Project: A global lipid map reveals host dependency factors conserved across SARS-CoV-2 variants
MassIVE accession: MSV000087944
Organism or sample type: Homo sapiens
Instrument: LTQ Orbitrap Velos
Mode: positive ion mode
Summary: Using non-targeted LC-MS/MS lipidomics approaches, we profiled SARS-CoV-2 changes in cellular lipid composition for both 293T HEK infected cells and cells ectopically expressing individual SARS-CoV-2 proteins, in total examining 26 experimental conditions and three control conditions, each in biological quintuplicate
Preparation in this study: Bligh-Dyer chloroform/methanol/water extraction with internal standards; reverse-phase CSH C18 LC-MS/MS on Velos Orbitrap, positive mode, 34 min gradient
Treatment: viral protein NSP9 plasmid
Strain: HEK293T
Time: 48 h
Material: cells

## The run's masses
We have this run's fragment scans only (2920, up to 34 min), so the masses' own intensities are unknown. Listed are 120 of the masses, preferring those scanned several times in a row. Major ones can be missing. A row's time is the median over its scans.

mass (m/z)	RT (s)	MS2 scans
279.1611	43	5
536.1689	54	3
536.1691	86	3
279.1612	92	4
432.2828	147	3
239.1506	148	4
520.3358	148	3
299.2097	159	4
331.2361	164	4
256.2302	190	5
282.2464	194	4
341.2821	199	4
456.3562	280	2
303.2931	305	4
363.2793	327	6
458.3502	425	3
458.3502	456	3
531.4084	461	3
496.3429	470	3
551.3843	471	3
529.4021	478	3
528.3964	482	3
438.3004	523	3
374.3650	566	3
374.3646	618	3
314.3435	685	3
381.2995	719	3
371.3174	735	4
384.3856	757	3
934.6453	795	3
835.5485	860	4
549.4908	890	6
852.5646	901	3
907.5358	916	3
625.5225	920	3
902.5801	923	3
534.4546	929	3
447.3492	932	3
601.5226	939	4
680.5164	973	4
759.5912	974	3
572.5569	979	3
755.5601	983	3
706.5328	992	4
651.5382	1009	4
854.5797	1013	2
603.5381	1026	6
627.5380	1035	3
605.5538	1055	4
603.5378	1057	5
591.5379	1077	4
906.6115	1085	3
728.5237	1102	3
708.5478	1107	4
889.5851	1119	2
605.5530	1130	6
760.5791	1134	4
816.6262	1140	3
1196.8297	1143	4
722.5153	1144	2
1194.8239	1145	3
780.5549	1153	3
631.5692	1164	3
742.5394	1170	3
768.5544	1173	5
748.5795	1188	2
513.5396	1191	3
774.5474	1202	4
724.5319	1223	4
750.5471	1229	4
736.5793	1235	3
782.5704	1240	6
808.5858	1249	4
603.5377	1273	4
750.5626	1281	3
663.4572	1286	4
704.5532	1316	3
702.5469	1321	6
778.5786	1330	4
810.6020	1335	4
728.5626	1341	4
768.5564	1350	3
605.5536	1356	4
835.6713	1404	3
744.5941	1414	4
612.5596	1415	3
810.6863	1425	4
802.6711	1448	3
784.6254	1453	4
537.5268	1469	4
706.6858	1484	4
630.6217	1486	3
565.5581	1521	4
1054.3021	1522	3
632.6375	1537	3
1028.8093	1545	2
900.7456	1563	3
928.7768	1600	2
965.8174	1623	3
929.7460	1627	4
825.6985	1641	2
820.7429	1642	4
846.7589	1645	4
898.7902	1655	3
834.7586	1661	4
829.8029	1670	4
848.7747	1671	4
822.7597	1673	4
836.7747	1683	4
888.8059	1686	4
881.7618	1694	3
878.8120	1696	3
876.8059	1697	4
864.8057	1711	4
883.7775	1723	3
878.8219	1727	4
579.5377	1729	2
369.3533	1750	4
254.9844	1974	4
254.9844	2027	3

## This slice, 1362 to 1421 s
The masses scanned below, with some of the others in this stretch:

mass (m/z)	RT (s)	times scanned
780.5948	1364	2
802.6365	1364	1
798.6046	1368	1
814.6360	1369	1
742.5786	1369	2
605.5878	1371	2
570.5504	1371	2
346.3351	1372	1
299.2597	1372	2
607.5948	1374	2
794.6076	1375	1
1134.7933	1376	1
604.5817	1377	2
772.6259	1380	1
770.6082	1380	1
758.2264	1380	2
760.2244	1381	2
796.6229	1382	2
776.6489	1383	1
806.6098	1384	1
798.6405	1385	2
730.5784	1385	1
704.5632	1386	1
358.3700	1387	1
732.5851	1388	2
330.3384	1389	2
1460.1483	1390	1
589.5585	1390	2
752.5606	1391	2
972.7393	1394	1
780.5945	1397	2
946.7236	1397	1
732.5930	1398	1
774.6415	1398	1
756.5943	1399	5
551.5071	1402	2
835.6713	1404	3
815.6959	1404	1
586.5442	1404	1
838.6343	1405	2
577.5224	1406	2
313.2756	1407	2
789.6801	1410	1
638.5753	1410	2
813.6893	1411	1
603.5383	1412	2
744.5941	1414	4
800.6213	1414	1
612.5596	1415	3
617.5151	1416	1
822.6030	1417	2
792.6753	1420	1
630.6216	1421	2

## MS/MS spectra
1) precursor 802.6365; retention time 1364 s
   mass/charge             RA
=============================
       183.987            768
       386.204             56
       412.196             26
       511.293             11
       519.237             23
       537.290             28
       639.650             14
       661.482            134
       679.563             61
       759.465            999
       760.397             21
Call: Ion formula probably C45H89NO8P+. Some main peaks are unassigned, so the spectrum may be mixed.

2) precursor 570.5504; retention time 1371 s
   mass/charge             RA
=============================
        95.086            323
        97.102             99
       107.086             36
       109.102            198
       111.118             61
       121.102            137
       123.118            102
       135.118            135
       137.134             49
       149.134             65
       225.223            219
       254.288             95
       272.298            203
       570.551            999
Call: Ion formula probably C35H72NO4+. A better scan would help confirm this.
Fragment ions: 95.086 C7H11+; 97.102 C7H13+; 107.086 C8H11+; 109.102 C8H13+; 111.118 C8H15+; 121.102 C9H13+; 123.118 C9H15+; 135.118 C10H15+; 137.134 C10H17+; 149.134 C11H17+; 225.223 C15H29O+; 570.551 C35H72NO4+ (precursor)

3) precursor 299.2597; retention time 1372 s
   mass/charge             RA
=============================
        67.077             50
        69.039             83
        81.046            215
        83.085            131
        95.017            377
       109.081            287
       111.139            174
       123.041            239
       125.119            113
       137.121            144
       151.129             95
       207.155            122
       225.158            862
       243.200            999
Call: Composition C18H35O3+; not identified further. A better scan would help confirm this. Some main peaks are unassigned, so the spectrum may be mixed.

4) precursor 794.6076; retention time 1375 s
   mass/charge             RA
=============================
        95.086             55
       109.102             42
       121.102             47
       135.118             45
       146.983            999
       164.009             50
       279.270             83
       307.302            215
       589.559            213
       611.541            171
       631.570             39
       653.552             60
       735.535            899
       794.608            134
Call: Tentatively the lipid PC O-36:2 (C44H86NO7P, [M+Na]+).
Fragment ions: 95.086 C7H11+; 109.102 C8H13+; 121.102 C9H13+; 135.118 C10H15+; 146.983 C2H5NaO4P+; 164.009 C2H8NNaO4P+; 279.270 C19H35O+; 307.302 C21H39O+; 589.559 C39H73O3+; 611.541 C39H72NaO3+; 735.535 C41H77NaO7P+ (loss of C3H9N); 794.608 C44H86NNaO7P+ (precursor)

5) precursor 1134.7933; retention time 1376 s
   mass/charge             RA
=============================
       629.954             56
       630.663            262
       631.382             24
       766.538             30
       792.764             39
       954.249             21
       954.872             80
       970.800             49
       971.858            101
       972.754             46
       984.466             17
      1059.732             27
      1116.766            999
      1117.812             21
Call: Ion formula probably C60H112NO18+. A better scan would help confirm this.

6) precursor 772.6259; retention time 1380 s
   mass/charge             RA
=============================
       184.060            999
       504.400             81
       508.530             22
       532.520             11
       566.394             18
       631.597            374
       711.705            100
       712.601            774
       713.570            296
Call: Elutes with scan 4, and the two masses fit one molecule, C44H86NO7P, as [M+Na]+ there and [M+H]+ here. The ion is then C44H87NO7P+.

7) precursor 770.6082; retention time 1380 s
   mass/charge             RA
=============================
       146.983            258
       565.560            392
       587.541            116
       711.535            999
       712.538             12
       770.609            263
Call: Ion C42H86NNaO7P+, likely [M+Na]+ of C42H86NO7P; structure open. Likely class: Glycerophospholipids.
Fragment ions: 146.983 C2H5NaO4P+; 565.560 C37H73O3+; 711.535 C39H77NaO7P+ (loss of C3H9N); 770.609 C42H86NNaO7P+ (precursor)

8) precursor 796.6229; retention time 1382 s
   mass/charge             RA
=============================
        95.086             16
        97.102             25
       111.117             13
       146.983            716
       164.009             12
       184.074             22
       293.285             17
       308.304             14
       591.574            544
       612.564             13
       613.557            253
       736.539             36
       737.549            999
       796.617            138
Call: Ion formula probably C44H88NNaO7P+. Likely class: Glycerophospholipids.
Fragment ions: 146.983 C2H5NaO4P+; 591.574 C39H75O3+; 613.557 C39H74NaO3+; 737.549 C41H79NaO7P+ (loss of C3H9N); 796.617 C44H88NNaO7P+ (precursor)

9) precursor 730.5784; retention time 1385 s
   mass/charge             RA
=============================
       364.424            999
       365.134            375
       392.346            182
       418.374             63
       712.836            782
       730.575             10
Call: Ion formula probably C41H81NO7P+. A better scan would help confirm this. Some main peaks are unassigned, so the spectrum may be mixed.

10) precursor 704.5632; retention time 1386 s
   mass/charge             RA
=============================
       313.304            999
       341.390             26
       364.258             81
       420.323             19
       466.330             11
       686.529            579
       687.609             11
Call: Ion formula probably C39H79NO7P+. A better scan would help confirm this.

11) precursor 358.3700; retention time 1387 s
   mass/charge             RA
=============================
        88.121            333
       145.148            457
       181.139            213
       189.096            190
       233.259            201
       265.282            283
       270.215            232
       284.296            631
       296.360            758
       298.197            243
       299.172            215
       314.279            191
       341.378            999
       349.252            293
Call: Composition C22H48NO2+; not identified further.

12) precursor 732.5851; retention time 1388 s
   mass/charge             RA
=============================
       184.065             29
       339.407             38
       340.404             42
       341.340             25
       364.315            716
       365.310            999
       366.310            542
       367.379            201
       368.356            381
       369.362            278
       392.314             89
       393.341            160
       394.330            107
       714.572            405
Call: Ion formula probably C41H81NO7P+. What was isolated is the M+2 isotope of that ion.

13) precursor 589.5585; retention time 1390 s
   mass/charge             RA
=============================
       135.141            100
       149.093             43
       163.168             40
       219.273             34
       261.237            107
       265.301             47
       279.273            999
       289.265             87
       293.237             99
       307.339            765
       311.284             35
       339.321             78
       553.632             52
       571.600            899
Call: Composition C39H73O3+; not identified further. A better scan would help confirm this. Some main peaks are unassigned, so the spectrum may be mixed.

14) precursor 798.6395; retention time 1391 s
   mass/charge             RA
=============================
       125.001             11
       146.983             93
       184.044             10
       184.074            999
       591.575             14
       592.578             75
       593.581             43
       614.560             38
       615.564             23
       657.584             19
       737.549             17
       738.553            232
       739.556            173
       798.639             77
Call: Tentatively the lipid PC O-38:3 (C46H88NO7P, [M+H]+). A better scan would help confirm this.
Fragment ions: 184.074 C5H15NO4P+; 798.639 C46H89NO7P+ (precursor)

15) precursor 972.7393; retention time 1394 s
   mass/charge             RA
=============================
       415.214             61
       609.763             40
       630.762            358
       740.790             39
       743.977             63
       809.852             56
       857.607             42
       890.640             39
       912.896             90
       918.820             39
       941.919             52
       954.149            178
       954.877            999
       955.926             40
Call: Ion formula probably C54H102NO13+. A better scan would help confirm this.

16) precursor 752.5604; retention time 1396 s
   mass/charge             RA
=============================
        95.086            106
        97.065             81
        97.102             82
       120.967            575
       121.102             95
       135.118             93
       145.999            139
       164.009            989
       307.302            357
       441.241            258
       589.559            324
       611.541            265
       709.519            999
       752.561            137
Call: Ion C41H80NNaO7P+, likely [M+Na]+ of C41H80NO7P; structure open. Likely class: Glycerophospholipids. A better scan would help confirm this.
Fragment ions: 95.086 C7H11+; 97.065 C6H9O+; 97.102 C7H13+; 121.102 C9H13+; 135.118 C10H15+; 145.999 C2H6NNaO3P+; 164.009 C2H8NNaO4P+; 307.302 C21H39O+; 441.241 C21H39NaO6P+; 589.559 C39H73O3+; 611.541 C39H72NaO3+; 709.519 C39H75NaO7P+ (loss of C2H5N); 752.561 C41H80NNaO7P+ (precursor)

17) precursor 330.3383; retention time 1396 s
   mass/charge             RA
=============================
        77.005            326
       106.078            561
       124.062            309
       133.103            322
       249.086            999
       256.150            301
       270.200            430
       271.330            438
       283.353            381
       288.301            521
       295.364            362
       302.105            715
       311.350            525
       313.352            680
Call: Ion formula probably C20H44NO2+. Some main peaks are unassigned, so the spectrum may be mixed.

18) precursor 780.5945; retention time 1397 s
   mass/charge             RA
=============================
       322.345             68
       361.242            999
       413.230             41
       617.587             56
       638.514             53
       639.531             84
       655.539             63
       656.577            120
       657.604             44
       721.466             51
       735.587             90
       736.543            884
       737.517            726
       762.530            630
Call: Ion formula probably C45H83NO7P+. A better scan would help confirm this.
Fragment ions: 361.242 C25H31NO+•; 638.514 C34H73NO7P+; 656.577 C39H79NO4P+; 736.543 C43H77O7P+•

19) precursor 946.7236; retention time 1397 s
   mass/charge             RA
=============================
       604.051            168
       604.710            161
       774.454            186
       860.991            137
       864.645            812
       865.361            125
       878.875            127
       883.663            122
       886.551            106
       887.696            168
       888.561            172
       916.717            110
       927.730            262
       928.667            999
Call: Ion formula probably C52H100NO13+. A better scan would help confirm this.

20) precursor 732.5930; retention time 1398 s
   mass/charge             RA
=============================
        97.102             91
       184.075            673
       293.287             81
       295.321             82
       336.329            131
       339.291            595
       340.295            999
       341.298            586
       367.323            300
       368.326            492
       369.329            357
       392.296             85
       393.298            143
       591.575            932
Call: Ion formula probably C41H83NO7P+.
Fragment ions: 97.102 C7H13+; 184.075 C5H15NO4P+; 336.329 C22H42NO+; 339.291 C21H39O3+; 367.323 C23H43O3+; 392.296 C20H43NO4P+; 591.575 C39H75O3+

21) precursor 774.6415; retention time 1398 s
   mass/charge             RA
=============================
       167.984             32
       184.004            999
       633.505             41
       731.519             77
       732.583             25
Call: Ion formula probably C44H89NO7P+.

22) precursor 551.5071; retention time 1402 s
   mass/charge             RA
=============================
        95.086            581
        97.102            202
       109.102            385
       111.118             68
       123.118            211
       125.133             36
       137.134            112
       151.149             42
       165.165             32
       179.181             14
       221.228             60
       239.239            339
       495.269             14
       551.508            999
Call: Composition C35H67O4+; not identified further. Likely class: Glycerolipids.
Fragment ions: 95.086 C7H11+; 97.102 C7H13+; 109.102 C8H13+; 111.118 C8H15+; 123.118 C9H15+; 125.133 C9H17+; 137.134 C10H17+; 151.149 C11H19+; 165.165 C12H21+; 221.228 C16H29+; 239.239 C16H31O+; 551.508 C35H67O4+ (precursor)

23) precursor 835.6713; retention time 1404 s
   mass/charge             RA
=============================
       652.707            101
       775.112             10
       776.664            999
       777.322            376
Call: Composition C47H93N2NaO6P+; not identified further. A better scan would help confirm this.

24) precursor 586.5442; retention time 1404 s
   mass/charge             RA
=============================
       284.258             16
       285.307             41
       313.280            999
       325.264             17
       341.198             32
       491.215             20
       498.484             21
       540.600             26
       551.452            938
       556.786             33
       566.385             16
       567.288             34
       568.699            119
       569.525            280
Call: Ion formula probably C35H72NO5+. Some main peaks are unassigned, so the spectrum may be mixed.

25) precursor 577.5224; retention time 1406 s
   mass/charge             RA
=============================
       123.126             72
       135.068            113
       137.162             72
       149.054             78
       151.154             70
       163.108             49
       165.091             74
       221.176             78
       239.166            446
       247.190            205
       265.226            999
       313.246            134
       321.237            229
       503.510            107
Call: Composition C37H69O4+; not identified further. A better scan would help confirm this. Some main peaks are unassigned, so the spectrum may be mixed.

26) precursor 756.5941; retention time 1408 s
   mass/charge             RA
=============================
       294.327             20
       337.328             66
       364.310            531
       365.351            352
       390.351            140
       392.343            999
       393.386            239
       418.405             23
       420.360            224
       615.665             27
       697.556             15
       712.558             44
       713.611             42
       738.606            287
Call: Ion formula probably C43H83NO7P+. A better scan would help confirm this.

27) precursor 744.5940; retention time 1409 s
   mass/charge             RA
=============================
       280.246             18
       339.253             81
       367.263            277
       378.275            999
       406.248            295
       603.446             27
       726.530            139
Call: Ion formula probably C42H83NO7P+. A better scan would help confirm this.

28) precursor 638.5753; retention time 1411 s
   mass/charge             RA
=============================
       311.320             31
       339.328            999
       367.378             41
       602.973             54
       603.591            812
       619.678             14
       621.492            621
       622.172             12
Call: Composition C39H76NO5+; not identified further. A better scan would help confirm this. Some main peaks are unassigned, so the spectrum may be mixed.

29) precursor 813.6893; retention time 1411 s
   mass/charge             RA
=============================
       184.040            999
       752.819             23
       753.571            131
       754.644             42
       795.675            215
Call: Tentatively the lipid SM 42:2;O2 (C47H93N2O6P, [M+H]+). A better scan would help confirm this.
Fragment ions: 184.040 C11H6NO2+

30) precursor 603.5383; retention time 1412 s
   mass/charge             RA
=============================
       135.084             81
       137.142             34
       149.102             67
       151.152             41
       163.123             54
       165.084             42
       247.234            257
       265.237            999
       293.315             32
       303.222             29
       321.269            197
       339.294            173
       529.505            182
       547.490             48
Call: Ion formula probably C39H71O4+. A better scan would help confirm this. Some main peaks are unassigned, so the spectrum may be mixed.

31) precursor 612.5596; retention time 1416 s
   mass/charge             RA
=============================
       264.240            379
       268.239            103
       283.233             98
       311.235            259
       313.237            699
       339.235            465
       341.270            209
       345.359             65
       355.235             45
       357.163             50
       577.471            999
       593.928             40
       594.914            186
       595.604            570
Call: Ion formula probably C37H74NO5+. Some main peaks are unassigned, so the spectrum may be mixed.

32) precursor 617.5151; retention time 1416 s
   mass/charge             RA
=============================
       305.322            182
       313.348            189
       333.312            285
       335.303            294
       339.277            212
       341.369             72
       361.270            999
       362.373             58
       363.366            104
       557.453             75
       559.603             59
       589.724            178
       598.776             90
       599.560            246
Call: Ion formula probably C37H70NaO5+. Another ion of the same compound would help confirm this.

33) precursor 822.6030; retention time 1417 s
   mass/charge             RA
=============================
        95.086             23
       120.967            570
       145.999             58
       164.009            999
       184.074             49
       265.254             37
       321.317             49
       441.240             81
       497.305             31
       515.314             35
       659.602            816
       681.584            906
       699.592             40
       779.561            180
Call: Ion C45H86NNaO8P+, likely [M+Na]+ of C45H86NO8P; structure open. Likely class: Glycerophospholipids.
Fragment ions: 145.999 C2H6NNaO3P+; 164.009 C2H8NNaO4P+; 321.317 C22H41O+; 441.240 C21H39NaO6P+; 659.602 C43H79O4+; 699.592 C43H80NaO5+; 779.561 C43H81NaO8P+ (loss of C2H5N)

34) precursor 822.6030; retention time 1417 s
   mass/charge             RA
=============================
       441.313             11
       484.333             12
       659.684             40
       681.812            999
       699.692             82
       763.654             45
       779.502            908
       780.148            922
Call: Ion formula probably C45H86NNaO8P+. A better scan would help confirm this. Some main peaks are unassigned, so the spectrum may be mixed.

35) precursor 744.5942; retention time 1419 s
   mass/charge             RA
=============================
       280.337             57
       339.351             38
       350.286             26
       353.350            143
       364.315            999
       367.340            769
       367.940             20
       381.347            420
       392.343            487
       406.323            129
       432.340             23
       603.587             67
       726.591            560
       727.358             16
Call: Ion formula probably C42H83NO7P+. A better scan would help confirm this.

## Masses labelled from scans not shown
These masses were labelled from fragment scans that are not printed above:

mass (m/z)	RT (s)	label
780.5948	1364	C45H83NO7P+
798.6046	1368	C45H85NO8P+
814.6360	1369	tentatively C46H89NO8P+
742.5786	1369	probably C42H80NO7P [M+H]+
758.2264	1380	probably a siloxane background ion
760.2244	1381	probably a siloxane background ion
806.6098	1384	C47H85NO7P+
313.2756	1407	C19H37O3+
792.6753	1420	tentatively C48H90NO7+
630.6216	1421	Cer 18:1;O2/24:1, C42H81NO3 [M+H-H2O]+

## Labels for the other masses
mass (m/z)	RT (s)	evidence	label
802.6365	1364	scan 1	tentatively C45H89NO8P+ (the spectrum may be mixed)
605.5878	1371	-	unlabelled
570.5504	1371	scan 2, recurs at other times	tentatively C35H72NO4+ (perhaps background, or a peak's tail)
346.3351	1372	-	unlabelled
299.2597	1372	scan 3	probably C18H35O3+ (the spectrum may be mixed)
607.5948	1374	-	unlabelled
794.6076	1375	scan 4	tentatively PC O-36:2, C44H86NO7P [M+Na]+
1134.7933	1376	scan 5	tentatively C60H112NO18+
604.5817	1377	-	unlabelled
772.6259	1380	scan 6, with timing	probably [M+H]+ of the molecule that gives 794.6076 (tentatively PC O-36:2)
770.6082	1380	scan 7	probably C42H86NO7P [M+Na]+
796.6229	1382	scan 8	tentatively C44H88NNaO7P+
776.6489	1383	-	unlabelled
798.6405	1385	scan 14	tentatively PC O-38:3, C46H88NO7P [M+H]+
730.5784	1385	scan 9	tentatively C41H81NO7P+ (the spectrum may be mixed)
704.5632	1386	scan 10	tentatively C39H79NO7P+
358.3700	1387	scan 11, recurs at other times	probably C22H48NO2+ (perhaps background, or a peak's tail)
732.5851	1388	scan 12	perhaps an isotope peak of C41H81NO7P+
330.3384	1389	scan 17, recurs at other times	tentatively C20H44NO2+ (the spectrum may be mixed) (perhaps background, or a peak's tail)
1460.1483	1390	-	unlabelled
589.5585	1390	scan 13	probably C39H73O3+ (the spectrum may be mixed)
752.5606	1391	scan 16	probably C41H80NO7P [M+Na]+
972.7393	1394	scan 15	tentatively C54H102NO13+
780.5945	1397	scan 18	tentatively C45H83NO7P+
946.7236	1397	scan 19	tentatively C52H100NO13+
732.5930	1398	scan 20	tentatively C41H83NO7P+
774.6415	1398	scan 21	tentatively C44H89NO7P+
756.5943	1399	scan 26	tentatively C43H83NO7P+
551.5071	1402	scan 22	C35H67O4+
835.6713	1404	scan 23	probably C47H93N2NaO6P+
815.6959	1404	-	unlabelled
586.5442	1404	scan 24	tentatively C35H72NO5+ (the spectrum may be mixed)
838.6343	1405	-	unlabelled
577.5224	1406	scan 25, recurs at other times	probably C37H69O4+ (the spectrum may be mixed) (perhaps background, or a peak's tail)
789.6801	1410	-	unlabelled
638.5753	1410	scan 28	probably C39H76NO5+ (the spectrum may be mixed)
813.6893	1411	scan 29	tentatively SM 42:2;O2, C47H93N2O6P [M+H]+
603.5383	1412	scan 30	tentatively C39H71O4+ (the spectrum may be mixed)
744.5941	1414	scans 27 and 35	tentatively C42H83NO7P+
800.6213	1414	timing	probably [M+H]+ of the molecule that gives 822.6030 (C45H86NO8P)
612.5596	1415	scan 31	tentatively C37H74NO5+ (the spectrum may be mixed)
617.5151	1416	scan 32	tentatively C37H70NaO5+
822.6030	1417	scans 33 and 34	probably C45H86NO8P [M+Na]+

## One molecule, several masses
- At 1375 s, 2 masses probably come from one molecule, tentatively PC O-36:2 (C44H86NO7P): 794.6076 [M+Na]+ and 772.6259 [M+H]+.
- At 1417 s, 2 masses probably come from one molecule, C45H86NO8P: 822.6030 [M+Na]+ and 800.6213 [M+H]+.